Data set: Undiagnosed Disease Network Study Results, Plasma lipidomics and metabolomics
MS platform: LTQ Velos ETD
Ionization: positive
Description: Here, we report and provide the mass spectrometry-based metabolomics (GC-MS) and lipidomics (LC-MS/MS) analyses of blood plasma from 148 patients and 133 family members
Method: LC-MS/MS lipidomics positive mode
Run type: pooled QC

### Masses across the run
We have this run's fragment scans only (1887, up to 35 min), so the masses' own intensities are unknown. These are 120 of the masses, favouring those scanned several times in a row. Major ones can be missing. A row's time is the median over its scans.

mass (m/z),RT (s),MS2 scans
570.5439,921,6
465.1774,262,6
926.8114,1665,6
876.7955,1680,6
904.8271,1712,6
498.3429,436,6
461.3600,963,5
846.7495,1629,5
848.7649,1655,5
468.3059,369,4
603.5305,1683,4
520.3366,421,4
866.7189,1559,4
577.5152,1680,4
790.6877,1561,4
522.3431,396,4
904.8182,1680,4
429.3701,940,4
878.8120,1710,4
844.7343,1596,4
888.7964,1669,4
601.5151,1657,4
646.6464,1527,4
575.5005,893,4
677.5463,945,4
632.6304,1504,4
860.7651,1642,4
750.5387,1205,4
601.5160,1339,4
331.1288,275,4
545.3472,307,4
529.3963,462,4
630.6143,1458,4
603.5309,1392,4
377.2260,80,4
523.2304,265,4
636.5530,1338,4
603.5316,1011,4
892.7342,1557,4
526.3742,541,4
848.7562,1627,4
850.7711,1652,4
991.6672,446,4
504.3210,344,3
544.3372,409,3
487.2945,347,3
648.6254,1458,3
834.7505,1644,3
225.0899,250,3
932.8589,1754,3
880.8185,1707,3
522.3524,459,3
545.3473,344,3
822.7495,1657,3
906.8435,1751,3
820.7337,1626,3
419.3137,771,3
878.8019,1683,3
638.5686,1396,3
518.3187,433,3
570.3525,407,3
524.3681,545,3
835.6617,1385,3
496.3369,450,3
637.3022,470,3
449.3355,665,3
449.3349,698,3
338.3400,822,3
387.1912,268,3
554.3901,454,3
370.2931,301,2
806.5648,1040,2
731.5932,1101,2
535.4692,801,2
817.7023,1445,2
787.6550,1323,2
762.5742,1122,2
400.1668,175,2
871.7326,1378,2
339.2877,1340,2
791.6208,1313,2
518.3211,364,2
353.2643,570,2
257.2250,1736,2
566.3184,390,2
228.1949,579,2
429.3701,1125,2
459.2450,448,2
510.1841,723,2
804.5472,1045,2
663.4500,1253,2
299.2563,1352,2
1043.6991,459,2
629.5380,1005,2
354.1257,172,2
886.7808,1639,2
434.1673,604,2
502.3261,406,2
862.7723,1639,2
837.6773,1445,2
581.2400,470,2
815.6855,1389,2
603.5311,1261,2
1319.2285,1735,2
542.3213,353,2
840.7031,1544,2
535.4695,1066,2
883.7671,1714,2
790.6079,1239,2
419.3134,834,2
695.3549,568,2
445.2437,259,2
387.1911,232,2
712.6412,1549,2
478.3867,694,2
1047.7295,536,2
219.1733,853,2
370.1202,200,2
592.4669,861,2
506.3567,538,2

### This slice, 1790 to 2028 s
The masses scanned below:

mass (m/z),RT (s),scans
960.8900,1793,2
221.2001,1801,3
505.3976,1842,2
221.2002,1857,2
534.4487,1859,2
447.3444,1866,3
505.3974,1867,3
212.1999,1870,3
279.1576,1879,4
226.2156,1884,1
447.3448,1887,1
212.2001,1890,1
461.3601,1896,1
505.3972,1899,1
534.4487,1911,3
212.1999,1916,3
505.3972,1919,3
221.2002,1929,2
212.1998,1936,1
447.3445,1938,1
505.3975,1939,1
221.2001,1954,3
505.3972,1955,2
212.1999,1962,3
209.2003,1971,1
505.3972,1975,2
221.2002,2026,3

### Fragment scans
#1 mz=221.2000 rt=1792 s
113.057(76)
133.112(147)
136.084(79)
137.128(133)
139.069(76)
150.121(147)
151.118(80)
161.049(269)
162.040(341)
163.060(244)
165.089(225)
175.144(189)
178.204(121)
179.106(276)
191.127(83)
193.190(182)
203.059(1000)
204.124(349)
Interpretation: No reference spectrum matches. Formula: undetermined.

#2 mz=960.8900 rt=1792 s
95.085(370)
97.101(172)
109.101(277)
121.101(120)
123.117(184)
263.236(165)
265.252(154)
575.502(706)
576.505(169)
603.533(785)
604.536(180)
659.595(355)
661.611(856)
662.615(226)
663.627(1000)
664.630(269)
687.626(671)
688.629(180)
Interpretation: triacylglycerol; TG 58:2; C61H114O6; [M+NH4]+.
Peaks: 687.626 C45H83O4+; 663.627 C43H83O4+; 661.611 C43H81O4+; 659.595 C43H79O4+; 603.533 C39H71O4+; 575.502 C37H67O4+; 265.252 C18H33O+; 263.236 C18H31O+; 123.117 C9H15+; 121.101 C9H13+; 109.101 C8H13+; 97.101 C7H13+; 95.085 C7H11+

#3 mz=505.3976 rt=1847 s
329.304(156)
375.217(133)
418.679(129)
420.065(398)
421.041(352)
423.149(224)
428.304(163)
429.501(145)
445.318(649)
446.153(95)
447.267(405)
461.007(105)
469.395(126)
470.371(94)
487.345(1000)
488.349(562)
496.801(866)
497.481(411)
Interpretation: Tentative composition C30H53N2O4+. This scan alone may not settle the call. Some main peaks are unassigned, so the spectrum may be mixed.

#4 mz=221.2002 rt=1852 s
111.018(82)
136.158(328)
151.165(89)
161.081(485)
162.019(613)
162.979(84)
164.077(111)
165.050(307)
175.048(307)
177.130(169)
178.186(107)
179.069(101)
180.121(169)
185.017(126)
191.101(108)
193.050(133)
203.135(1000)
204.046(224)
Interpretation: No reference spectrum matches. Formula: undetermined.

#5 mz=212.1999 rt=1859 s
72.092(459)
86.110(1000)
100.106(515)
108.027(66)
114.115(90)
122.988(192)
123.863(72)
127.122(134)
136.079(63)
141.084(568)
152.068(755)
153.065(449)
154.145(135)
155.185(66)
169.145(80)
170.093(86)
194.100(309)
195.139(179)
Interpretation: Tentative composition C13H26NO+. This scan alone may not settle the call. Some main peaks are unassigned, so the spectrum may be mixed.

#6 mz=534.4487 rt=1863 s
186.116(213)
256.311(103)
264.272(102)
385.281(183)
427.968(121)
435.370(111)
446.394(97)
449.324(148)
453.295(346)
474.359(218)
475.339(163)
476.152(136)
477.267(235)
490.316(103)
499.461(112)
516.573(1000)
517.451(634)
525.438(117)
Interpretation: Tentative composition C33H60NO4+. Some main peaks are unassigned, so the spectrum may be mixed.

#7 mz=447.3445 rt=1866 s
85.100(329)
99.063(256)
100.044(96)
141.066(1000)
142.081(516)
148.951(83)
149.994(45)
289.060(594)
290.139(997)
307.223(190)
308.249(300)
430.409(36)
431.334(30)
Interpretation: Tentative composition C28H47O4+. This scan alone may not settle the call. Some main peaks are unassigned, so the spectrum may be mixed.

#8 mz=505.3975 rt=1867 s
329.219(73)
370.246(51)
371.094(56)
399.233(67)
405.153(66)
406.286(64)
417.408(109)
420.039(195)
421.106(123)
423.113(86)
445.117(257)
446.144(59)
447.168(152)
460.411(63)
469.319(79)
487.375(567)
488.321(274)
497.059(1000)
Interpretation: Tentative composition C30H53N2O4+. This scan alone may not settle the call. Some main peaks are unassigned, so the spectrum may be mixed.

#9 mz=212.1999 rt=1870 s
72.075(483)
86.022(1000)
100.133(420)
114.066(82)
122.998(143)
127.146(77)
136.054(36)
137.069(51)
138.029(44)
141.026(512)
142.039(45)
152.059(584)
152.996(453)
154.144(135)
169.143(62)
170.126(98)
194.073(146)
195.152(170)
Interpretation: Tentative composition C13H26NO+. This scan alone may not settle the call. Some main peaks are unassigned, so the spectrum may be mixed.

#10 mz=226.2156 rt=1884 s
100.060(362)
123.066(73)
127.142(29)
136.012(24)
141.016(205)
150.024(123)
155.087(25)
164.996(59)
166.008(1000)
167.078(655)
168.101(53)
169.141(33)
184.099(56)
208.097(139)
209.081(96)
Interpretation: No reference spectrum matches. Formula: undetermined.

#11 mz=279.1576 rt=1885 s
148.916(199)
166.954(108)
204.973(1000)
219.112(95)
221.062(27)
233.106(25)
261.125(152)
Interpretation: The ion is C16H23O4+. This scan alone may not settle the call. Some main peaks are unassigned, so the spectrum may be mixed.

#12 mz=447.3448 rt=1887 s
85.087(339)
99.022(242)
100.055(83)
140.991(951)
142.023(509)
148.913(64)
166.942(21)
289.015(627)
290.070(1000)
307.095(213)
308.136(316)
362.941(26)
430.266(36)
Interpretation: Tentative composition C28H47O4+. This scan alone may not settle the call. Some main peaks are unassigned, so the spectrum may be mixed.

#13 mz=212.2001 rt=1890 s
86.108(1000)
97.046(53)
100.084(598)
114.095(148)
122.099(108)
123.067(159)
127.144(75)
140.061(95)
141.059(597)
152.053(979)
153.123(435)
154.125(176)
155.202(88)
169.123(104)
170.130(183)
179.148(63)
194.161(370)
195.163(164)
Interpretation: Tentative composition C13H26NO+. This scan alone may not settle the call. Some main peaks are unassigned, so the spectrum may be mixed.

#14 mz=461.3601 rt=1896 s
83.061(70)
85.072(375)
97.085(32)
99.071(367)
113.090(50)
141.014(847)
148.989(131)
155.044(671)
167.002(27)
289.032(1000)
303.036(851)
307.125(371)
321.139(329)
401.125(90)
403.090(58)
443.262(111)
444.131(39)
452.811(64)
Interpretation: Tentative composition C29H49O4+. This ion alone may not settle the call. Some main peaks are unassigned, so the spectrum may be mixed.

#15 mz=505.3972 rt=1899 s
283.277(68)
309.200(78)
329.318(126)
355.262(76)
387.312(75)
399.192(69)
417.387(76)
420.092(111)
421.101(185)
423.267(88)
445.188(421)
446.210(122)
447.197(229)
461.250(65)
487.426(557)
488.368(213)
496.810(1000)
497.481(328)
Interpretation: Tentative composition C30H53N2O4+. This scan alone may not settle the call. Some main peaks are unassigned, so the spectrum may be mixed.

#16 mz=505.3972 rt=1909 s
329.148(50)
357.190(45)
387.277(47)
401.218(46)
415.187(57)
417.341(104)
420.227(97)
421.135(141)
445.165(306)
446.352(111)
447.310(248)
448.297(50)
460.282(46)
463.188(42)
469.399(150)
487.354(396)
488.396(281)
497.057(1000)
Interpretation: Tentative composition C30H53N2O4+. This scan alone may not settle the call.

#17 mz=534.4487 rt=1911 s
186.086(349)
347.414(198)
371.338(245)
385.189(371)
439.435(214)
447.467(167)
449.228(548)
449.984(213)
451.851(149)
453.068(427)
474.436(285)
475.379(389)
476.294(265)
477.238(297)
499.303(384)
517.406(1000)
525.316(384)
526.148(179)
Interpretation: Tentative composition C33H60NO4+. This scan alone may not settle the call. Some main peaks are unassigned, so the spectrum may be mixed.

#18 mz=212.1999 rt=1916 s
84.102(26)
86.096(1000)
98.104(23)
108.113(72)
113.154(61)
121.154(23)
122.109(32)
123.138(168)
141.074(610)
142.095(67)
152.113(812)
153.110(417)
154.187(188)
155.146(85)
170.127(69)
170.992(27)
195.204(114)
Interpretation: Tentative composition C13H26NO+. Some main peaks are unassigned, so the spectrum may be mixed.

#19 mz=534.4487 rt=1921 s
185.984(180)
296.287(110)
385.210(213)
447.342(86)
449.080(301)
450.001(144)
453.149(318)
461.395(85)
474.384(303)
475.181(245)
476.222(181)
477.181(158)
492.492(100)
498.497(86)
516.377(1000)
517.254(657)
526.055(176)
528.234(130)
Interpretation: Tentative composition C33H60NO4+. This scan alone may not settle the call. Some main peaks are unassigned, so the spectrum may be mixed.

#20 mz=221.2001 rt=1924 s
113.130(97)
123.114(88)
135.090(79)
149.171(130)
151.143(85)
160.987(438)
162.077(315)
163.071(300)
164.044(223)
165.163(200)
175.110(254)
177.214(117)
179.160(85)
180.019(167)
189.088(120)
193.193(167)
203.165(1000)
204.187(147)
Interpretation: Tentative composition C14H25N2+. Some main peaks are unassigned, so the spectrum may be mixed.

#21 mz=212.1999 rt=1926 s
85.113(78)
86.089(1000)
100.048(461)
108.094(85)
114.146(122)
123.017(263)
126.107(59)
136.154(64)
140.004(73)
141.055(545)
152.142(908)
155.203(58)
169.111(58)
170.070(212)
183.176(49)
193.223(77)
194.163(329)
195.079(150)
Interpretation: Tentative composition C13H26NO+. This scan alone may not settle the call. Some main peaks are unassigned, so the spectrum may be mixed.

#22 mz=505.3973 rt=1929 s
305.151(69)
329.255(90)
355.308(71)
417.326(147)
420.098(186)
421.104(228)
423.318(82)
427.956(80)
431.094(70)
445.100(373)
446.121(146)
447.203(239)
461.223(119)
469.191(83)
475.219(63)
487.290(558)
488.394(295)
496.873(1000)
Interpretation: Tentative composition C30H53N2O4+. This scan alone may not settle the call. Some main peaks are unassigned, so the spectrum may be mixed.

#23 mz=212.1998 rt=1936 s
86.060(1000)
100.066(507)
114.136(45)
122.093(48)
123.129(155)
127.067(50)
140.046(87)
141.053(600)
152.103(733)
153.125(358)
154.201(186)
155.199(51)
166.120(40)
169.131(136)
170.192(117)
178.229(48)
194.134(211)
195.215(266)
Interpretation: Tentative composition C13H26NO+. Some main peaks are unassigned, so the spectrum may be mixed.

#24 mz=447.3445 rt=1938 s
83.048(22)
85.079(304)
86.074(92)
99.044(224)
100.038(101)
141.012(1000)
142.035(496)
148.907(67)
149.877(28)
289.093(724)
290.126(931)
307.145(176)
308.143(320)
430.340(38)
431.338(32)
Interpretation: Tentative composition C28H47O4+. This scan alone may not settle the call. Some main peaks are unassigned, so the spectrum may be mixed.

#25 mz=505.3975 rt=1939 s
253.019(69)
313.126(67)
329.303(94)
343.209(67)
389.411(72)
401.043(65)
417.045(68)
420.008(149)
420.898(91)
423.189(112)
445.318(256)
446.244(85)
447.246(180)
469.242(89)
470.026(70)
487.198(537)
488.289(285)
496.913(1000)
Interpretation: Tentative composition C30H53N2O4+. This scan alone may not settle the call. Some main peaks are unassigned, so the spectrum may be mixed.

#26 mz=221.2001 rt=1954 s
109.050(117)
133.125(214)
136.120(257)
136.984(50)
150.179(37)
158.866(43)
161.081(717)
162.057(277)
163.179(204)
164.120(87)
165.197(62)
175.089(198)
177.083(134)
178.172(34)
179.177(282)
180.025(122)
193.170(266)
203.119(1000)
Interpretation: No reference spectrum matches. Formula: undetermined. Losses from the precursor: C2H4 to 193.170.

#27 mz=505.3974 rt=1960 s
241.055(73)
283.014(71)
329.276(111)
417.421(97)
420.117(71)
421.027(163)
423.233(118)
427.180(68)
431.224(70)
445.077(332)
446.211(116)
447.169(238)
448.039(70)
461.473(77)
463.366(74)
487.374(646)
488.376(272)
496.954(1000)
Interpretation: Tentative composition C30H53N2O4+. This scan alone may not settle the call. Some main peaks are unassigned, so the spectrum may be mixed.

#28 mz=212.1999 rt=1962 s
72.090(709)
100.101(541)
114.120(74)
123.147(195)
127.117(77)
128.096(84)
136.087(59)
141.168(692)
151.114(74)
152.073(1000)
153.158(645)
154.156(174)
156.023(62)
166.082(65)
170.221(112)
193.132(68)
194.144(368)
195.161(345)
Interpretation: Tentative composition C13H26NO+. This scan alone may not settle the call. Some main peaks are unassigned, so the spectrum may be mixed.

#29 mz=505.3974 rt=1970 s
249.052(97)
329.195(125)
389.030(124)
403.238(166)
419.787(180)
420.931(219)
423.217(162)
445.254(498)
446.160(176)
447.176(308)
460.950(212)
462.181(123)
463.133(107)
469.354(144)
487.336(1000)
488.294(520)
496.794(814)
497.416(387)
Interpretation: Tentative composition C30H53N2O4+. This scan alone may not settle the call. Some main peaks are unassigned, so the spectrum may be mixed.

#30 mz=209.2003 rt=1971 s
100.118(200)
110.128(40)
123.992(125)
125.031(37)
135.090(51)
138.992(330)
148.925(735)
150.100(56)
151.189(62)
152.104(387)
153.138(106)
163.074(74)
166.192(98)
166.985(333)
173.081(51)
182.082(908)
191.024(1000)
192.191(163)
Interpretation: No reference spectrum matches. Formula: undetermined. Losses from the precursor: C4H8 to 153.138. Fragments with one fitting formula: 153.138 C9H17N2+.

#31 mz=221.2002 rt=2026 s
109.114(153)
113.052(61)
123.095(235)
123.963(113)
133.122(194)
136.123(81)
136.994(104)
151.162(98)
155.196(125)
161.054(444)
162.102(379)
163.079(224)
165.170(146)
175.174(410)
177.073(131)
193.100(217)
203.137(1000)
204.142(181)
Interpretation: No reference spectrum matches. Formula: undetermined.

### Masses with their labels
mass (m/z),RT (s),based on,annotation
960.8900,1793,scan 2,"TG 58:2, C61H114O6 [M+NH4]+"
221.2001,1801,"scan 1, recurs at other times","unknown (perhaps background, or a peak's tail)"
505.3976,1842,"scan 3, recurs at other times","tentatively C30H53N2O4+ (the spectrum may be mixed) (perhaps background, or a peak's tail)"
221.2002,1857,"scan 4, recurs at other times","unknown (perhaps background, or a peak's tail)"
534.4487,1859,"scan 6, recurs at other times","tentatively C33H60NO4+ (the spectrum may be mixed) (perhaps background, or a peak's tail)"
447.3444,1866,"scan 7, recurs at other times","tentatively C28H47O4+ (the spectrum may be mixed) (perhaps background, or a peak's tail)"
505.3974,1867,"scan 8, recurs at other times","tentatively C30H53N2O4+ (the spectrum may be mixed) (perhaps background, or a peak's tail)"
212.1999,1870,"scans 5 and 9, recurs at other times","tentatively C13H26NO+ (the spectrum may be mixed) (perhaps background, or a peak's tail)"
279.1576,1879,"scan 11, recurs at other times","probably C16H23O4+ (the spectrum may be mixed) (perhaps background, or a peak's tail)"
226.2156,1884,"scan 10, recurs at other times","unknown (perhaps background, or a peak's tail)"
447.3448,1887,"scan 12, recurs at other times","tentatively C28H47O4+ (the spectrum may be mixed) (perhaps background, or a peak's tail)"
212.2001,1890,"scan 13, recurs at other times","tentatively C13H26NO+ (the spectrum may be mixed) (perhaps background, or a peak's tail)"
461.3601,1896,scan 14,tentatively C29H49O4+ (the spectrum may be mixed)
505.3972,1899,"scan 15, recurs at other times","tentatively C30H53N2O4+ (the spectrum may be mixed) (perhaps background, or a peak's tail)"
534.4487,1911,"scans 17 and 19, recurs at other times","tentatively C33H60NO4+ (the spectrum may be mixed) (perhaps background, or a peak's tail)"
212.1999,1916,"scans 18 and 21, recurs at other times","tentatively C13H26NO+ (the spectrum may be mixed) (perhaps background, or a peak's tail)"
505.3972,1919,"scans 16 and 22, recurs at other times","tentatively C30H53N2O4+ (perhaps background, or a peak's tail)"
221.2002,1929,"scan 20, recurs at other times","tentatively C14H25N2+ (the spectrum may be mixed) (perhaps background, or a peak's tail)"
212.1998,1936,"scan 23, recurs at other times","tentatively C13H26NO+ (the spectrum may be mixed) (perhaps background, or a peak's tail)"
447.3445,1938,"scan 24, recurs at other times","tentatively C28H47O4+ (the spectrum may be mixed) (perhaps background, or a peak's tail)"
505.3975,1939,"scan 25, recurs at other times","tentatively C30H53N2O4+ (the spectrum may be mixed) (perhaps background, or a peak's tail)"
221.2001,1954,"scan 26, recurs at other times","unknown (perhaps background, or a peak's tail)"
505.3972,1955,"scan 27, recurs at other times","tentatively C30H53N2O4+ (the spectrum may be mixed) (perhaps background, or a peak's tail)"
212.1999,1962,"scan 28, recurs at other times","tentatively C13H26NO+ (the spectrum may be mixed) (perhaps background, or a peak's tail)"
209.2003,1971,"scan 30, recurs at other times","unknown (perhaps background, or a peak's tail)"
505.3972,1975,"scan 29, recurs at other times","tentatively C30H53N2O4+ (the spectrum may be mixed) (perhaps background, or a peak's tail)"
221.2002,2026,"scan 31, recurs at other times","unknown (perhaps background, or a peak's tail)"